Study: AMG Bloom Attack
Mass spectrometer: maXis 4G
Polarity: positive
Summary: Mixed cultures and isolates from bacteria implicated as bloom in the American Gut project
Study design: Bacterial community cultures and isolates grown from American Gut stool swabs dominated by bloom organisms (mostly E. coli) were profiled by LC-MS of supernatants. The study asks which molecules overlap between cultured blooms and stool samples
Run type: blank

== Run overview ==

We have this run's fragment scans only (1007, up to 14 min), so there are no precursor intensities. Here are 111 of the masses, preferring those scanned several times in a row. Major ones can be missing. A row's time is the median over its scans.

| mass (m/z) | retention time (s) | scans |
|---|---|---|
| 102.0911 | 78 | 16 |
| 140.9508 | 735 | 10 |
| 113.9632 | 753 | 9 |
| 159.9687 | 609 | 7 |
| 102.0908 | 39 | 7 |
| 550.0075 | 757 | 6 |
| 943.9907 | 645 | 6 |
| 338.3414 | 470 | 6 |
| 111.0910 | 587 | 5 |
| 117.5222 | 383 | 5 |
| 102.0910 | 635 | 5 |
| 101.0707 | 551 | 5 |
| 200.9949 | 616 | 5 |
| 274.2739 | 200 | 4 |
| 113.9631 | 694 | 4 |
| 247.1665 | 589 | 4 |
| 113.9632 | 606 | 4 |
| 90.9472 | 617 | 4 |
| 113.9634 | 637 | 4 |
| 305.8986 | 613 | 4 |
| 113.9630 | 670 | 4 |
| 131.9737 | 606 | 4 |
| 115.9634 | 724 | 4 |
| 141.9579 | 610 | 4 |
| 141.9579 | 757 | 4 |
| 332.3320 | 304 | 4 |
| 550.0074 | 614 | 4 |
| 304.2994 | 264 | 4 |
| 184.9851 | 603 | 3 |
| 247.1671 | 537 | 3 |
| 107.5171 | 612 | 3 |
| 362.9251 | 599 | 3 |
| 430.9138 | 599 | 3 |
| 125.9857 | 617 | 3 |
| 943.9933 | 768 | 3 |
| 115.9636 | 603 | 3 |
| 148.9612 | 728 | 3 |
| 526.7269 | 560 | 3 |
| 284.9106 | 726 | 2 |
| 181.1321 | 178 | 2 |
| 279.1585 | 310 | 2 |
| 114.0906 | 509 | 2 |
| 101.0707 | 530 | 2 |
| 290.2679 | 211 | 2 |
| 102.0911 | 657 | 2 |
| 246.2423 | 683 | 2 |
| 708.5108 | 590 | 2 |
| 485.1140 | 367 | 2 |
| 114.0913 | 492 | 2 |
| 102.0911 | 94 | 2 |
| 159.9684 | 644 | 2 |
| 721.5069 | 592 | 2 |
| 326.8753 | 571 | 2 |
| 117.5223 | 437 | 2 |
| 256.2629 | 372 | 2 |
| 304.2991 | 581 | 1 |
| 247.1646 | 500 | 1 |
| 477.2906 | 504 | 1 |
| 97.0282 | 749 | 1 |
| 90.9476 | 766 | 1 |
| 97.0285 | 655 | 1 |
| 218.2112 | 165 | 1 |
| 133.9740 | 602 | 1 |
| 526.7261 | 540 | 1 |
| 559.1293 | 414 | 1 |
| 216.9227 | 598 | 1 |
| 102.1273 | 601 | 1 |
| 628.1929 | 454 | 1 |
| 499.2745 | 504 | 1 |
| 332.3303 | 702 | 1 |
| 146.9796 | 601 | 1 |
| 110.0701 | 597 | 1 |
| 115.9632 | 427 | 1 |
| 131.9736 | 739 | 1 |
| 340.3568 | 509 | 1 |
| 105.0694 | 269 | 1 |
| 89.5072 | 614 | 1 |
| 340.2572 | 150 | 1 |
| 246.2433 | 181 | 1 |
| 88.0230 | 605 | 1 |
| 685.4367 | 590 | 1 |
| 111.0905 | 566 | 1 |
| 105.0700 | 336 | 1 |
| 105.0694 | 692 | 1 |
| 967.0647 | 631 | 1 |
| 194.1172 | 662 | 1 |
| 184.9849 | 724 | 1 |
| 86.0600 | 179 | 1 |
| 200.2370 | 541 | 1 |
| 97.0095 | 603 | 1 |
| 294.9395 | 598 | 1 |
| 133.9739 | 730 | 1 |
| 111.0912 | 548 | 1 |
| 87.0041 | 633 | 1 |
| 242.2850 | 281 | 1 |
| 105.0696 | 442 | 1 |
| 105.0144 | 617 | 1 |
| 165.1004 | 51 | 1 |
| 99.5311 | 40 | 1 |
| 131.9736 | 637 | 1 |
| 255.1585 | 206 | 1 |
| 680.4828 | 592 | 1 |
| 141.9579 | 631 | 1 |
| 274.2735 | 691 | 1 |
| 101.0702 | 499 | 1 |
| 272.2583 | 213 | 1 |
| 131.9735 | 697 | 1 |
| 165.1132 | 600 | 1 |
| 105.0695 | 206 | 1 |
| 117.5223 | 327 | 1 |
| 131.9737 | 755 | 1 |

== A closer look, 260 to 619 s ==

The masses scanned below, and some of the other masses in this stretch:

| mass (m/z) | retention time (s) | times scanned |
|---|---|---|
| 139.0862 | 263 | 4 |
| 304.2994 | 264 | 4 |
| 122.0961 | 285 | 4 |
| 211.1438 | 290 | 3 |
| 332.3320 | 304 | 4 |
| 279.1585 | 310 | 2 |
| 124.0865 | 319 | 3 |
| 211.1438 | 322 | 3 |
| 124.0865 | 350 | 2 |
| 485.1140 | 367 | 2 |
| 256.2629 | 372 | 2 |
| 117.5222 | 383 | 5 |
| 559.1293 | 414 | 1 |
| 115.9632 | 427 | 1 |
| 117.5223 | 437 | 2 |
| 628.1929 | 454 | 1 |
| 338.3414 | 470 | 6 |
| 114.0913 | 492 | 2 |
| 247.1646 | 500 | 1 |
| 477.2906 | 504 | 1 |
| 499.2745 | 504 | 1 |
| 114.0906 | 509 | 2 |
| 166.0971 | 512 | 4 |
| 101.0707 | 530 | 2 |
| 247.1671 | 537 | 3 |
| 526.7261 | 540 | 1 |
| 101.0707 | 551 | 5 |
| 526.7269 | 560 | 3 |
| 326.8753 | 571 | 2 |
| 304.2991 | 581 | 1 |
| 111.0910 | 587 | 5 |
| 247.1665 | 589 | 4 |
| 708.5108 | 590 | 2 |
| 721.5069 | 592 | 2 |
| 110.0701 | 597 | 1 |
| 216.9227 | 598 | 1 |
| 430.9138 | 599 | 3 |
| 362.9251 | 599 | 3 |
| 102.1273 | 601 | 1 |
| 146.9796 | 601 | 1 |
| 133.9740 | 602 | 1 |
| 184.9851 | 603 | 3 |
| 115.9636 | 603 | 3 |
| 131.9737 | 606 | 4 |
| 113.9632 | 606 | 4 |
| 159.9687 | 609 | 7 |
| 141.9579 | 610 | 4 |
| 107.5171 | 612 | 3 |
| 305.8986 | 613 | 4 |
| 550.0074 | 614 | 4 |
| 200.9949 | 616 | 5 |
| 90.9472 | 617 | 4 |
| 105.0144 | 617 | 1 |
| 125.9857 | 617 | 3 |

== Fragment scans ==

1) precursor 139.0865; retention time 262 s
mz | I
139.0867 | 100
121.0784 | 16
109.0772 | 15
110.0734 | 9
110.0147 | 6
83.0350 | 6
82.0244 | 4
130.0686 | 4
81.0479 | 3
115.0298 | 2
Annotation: Composition C7H11N2O+; not identified further. This scan alone may not settle the call.

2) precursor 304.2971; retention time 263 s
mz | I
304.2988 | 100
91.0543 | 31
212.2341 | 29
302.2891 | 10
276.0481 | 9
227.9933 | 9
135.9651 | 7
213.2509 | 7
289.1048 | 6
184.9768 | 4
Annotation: Composition C21H38N+; not identified further. This scan alone may not settle the call.

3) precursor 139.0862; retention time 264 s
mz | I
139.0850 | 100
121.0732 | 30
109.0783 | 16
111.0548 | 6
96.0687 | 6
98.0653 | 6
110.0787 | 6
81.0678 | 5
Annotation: Composition C7H11N2O+; not identified further. This scan alone may not settle the call.

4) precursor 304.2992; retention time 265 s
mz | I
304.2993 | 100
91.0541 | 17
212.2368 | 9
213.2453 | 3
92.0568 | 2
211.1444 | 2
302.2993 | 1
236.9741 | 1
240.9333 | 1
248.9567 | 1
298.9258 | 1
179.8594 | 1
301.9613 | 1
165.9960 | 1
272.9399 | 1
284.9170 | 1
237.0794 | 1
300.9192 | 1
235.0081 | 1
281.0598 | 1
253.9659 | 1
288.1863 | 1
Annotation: Composition C21H38N+; not identified further. This scan alone may not settle the call. Confidence 0.97.
Peak assignments:
  304.2993 precursor
  212.2368 C14H30N+ (C7H8 lost)
  91.0541 C7H7+

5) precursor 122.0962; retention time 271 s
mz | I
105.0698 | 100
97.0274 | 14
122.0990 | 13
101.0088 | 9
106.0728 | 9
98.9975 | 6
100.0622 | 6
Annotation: Composition C8H12N+; not identified further. This scan alone may not settle the call. Confidence 0.97.
Peak assignments:
  105.0698 C8H9+ (NH3 lost)

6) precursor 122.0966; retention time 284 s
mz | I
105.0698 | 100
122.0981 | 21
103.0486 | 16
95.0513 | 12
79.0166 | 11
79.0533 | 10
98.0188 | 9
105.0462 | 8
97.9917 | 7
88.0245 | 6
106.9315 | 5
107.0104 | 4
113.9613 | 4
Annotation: Composition C8H12N+; not identified further. This scan alone may not settle the call. Confidence 0.97.
Peak assignments:
  105.0698 C8H9+ (NH3 lost)
  79.0533 C6H7+ (C2H5N lost)

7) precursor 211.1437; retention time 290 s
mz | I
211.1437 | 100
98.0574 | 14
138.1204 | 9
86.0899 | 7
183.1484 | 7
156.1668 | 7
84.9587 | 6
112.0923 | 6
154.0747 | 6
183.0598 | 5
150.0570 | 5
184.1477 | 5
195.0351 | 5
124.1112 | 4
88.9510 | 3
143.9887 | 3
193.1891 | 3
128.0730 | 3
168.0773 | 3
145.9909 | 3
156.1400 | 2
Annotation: Composition C11H19N2O2+; not identified further. This scan alone may not settle the call.

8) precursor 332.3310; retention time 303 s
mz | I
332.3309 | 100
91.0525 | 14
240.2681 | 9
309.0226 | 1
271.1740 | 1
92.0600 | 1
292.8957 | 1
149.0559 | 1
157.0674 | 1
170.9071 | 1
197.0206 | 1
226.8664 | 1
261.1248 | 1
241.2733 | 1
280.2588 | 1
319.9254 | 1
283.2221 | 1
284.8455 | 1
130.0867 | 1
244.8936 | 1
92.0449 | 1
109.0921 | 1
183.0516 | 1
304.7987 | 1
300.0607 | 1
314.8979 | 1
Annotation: [M]+ of C23H42N; a weak lead is Benzyl-dimethyl-tetradecylammonium, CCCCCCCCCCCCCC[N+](C)(C)Cc1ccccc1 or something close to it. Confidence 0.56. Likely class: Benzene and substituted derivatives.
Peak assignments:
  332.3309 precursor
  240.2681 C16H34N+ (C7H8 lost)
  91.0525 C7H7+

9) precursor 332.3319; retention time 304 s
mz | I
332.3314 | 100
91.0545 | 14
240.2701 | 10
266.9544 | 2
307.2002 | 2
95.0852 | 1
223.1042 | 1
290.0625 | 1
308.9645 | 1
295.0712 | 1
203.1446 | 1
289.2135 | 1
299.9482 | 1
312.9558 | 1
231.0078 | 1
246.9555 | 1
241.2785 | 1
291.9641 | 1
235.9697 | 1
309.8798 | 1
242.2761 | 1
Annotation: [M]+ of C23H42N; a weak lead is Benzyl-dimethyl-tetradecylammonium, CCCCCCCCCCCCCC[N+](C)(C)Cc1ccccc1 or something close to it. This scan alone may not settle the call. Confidence 0.52.
Peak assignments:
  332.3314 precursor
  240.2701 C16H34N+ (C7H8 lost)
  95.0852 C7H11+
  91.0545 C7H7+

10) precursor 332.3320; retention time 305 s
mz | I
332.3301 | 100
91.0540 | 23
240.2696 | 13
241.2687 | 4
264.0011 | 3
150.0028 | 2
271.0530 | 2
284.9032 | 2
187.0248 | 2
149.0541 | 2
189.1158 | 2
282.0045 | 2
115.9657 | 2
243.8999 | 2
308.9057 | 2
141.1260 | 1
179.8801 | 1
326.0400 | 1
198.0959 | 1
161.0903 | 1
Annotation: [M]+ of C23H42N; a weak lead is Benzyl-dimethyl-tetradecylammonium, CCCCCCCCCCCCCC[N+](C)(C)Cc1ccccc1 or something close to it. Confidence 0.52. Likely class: Benzene and substituted derivatives. This scan alone may not settle the call.
Peak assignments:
  332.3301 precursor
  240.2696 C16H34N+ (C7H8 lost)
  91.0540 C7H7+

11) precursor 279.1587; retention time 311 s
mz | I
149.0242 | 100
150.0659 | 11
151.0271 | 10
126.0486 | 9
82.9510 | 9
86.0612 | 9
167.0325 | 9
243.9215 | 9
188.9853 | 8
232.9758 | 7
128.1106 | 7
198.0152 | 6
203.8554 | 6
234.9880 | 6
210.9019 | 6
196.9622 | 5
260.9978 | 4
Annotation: C16H23O4+; most likely C16H22O4 as [M+H]+. No structure assigned. Confidence 0.81. Likely class: Benzene and substituted derivatives.
Peak assignments:
  167.0325 C8H7O4+
  149.0242 C8H5O3+

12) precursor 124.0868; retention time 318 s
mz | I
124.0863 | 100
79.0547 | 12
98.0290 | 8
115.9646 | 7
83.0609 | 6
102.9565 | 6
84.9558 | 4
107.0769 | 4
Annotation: Tentative composition C6H10N3+.

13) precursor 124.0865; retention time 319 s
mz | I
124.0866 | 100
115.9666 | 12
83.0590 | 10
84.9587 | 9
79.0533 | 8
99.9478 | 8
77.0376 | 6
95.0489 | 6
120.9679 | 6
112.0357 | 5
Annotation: Tentative composition C6H10N3+.

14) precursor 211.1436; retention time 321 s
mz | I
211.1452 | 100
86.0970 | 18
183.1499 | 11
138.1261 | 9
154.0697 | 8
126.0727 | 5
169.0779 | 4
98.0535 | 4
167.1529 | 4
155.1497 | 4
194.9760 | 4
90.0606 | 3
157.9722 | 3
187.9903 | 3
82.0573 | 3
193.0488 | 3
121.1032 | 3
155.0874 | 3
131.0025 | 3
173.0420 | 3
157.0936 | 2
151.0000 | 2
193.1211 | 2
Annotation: C11H19N2O2+; most likely C11H18N2O2 as [M+H]+. No structure assigned.

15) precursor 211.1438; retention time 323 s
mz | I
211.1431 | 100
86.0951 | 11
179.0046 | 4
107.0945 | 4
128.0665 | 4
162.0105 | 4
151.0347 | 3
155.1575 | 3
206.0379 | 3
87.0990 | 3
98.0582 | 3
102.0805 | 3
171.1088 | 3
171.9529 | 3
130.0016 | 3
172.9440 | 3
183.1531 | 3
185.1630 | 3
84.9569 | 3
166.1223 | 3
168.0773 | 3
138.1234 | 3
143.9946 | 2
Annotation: Tentative composition C11H19N2O2+. This scan alone may not settle the call.

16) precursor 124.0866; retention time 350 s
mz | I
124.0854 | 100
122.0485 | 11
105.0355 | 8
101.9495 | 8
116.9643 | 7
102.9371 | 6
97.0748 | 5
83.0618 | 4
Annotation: Tentative composition C6H10N3+. This scan alone may not settle the call.

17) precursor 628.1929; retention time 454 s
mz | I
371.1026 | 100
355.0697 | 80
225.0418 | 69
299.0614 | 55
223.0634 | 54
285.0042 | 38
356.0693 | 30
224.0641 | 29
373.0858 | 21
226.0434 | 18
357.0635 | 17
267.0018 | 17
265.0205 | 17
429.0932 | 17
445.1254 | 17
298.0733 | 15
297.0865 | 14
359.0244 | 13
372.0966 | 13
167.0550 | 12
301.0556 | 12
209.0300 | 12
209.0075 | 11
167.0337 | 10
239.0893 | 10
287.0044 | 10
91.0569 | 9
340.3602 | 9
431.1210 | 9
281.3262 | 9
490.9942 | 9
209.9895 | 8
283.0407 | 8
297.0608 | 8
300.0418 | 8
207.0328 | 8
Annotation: Tentative composition C27H34NO16+. Confidence 0.72.
Peak assignments:
  445.1254 C26H21O7+
  359.0244 C13H11O12+
  357.0635 C11H17O13+
  356.0693 C7H18NO15+
  301.0556 C12H13O9+
  299.0614 C9H15O11+
  297.0608 C13H13O8+
  287.0044 C10H7O10+
  239.0893 C12H15O5+
  209.9895 C4H4NO9+
  209.0300 C6H9O8+
  209.0075 C9H5O6+
  167.0550 C5H11O6+
  167.0337 C8H7O4+

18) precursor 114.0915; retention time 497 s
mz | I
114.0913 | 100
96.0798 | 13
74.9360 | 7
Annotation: Tentative composition C6H12NO+. This scan alone may not settle the call. Confidence 0.83.
Structure candidates for C6H11NO [M+H]+, most likely first:
  2-aminohexa-1,5-dien-3-ol, C=CCC(O)C(=C)N (0.08)
  2-aminohexa-1,4-dien-3-ol, C=C(N)C(O)C=CC (0.04)
  Caprolactam, OC1=NCCCCC1 (0.03)
  something else (0.85)
Peak assignments:
  114.0913 precursor
  96.0798 C6H10N+ (H2O lost)

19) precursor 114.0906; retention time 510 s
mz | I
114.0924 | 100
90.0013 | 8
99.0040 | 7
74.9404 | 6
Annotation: Tentative composition C6H12NO+. This scan alone may not settle the call.

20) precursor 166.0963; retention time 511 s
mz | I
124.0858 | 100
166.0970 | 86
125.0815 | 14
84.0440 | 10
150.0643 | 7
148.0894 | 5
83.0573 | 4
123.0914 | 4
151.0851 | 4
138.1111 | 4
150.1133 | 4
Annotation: C8H12N3O+; most likely C8H11N3O as [M+H]+. No structure assigned. Confidence 0.87.
Structure candidates for C8H11N3O [M+H]+, most likely first:
  CC(=O)Nc1ccc(C)c(N)n1 (in silico) (0.08)
  CC(=O)Nc1cc(C)cc(N)n1 (in silico) (0.04)
  CC(=O)Nc1nc(N)ccc1C (in silico) (0.03)
  something else (0.85)
Peak assignments:
  166.0970 precursor
  150.0643 C7H8N3O+ (CH4 lost)
  124.0858 C6H10N3+ (C2H2O lost)
  123.0914 C7H11N2+ (HNCO lost)
  84.0440 C4H6NO+ (C4H6N2 lost)

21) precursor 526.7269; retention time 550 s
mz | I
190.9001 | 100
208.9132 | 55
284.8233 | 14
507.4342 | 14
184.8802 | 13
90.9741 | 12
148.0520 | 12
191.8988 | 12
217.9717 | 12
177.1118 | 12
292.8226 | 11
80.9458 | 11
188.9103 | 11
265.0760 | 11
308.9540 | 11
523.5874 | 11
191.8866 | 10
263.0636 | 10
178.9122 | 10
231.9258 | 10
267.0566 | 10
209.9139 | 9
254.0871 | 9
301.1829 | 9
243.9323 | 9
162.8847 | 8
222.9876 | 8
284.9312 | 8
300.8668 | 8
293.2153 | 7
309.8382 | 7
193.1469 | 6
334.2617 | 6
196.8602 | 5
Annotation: Reads as inorganic or metal-containing ion. This scan alone may not settle the call. Confidence 0.78.

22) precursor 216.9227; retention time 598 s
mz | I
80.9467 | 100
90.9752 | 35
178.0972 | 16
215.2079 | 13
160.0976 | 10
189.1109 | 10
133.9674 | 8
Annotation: Likely salt cluster ion: C2O2ClF3Na3+. This scan alone may not settle the call. Confidence 0.95.

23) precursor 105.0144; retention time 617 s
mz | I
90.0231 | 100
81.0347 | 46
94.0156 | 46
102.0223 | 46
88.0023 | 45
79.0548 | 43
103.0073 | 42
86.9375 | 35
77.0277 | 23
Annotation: Not annotated.

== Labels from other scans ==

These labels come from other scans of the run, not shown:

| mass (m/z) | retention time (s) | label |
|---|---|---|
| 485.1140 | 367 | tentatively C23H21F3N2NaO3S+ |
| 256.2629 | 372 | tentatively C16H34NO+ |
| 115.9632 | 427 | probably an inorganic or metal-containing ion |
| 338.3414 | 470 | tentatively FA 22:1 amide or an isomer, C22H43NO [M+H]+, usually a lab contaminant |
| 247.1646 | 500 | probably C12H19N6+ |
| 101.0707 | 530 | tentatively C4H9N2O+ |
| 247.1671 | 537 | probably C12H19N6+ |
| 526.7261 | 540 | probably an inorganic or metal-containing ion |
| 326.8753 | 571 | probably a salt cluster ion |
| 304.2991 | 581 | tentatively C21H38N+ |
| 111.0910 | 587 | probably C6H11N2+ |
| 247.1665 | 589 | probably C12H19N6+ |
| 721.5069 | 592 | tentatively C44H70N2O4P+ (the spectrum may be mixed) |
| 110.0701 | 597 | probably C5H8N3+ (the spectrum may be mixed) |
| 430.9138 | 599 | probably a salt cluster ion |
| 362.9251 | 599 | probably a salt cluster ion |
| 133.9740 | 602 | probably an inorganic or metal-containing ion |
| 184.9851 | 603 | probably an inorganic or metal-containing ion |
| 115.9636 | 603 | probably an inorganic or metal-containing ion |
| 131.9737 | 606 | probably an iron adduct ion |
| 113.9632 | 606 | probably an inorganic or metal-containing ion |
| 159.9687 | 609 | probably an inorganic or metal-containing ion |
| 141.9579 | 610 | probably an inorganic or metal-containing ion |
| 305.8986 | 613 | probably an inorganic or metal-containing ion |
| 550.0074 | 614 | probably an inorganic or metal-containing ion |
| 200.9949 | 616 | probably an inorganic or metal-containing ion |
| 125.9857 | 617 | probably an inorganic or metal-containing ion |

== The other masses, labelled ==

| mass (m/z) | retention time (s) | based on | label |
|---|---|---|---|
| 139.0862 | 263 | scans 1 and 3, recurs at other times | probably C7H11N2O+ (perhaps background, or a peak's tail) |
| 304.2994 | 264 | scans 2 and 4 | probably C21H38N+ |
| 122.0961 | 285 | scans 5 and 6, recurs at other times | probably C8H12N+ (perhaps background, or a peak's tail) |
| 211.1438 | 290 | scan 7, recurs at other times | probably C11H19N2O2+ (perhaps background, or a peak's tail) |
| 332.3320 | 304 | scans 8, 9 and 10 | tentatively Benzyl-dimethyl-tetradecylammonium or an isomer, C23H42N [M]+, usually a lab contaminant |
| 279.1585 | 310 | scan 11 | probably C16H22O4 [M+H]+ |
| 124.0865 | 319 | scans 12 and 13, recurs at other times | tentatively C6H10N3+ (perhaps background, or a peak's tail) |
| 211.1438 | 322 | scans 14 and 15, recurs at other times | probably C11H18N2O2 [M+H]+ (perhaps background, or a peak's tail) |
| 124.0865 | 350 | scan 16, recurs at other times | tentatively C6H10N3+ (perhaps background, or a peak's tail) |
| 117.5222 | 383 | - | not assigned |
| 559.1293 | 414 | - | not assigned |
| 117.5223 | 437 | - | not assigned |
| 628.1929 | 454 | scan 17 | tentatively C27H34NO16+ |
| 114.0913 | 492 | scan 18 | tentatively C6H12NO+ |
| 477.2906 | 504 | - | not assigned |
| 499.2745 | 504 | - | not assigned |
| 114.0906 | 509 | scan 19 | tentatively C6H12NO+ |
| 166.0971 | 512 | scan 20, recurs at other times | probably C8H11N3O [M+H]+ (perhaps background, or a peak's tail) |
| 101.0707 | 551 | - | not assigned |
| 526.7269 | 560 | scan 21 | probably an inorganic or metal-containing ion |
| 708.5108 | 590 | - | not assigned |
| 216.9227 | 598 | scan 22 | probably a salt cluster ion |
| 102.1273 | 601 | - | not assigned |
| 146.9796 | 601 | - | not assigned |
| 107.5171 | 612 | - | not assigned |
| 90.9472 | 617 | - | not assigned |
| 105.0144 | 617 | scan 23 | not assigned |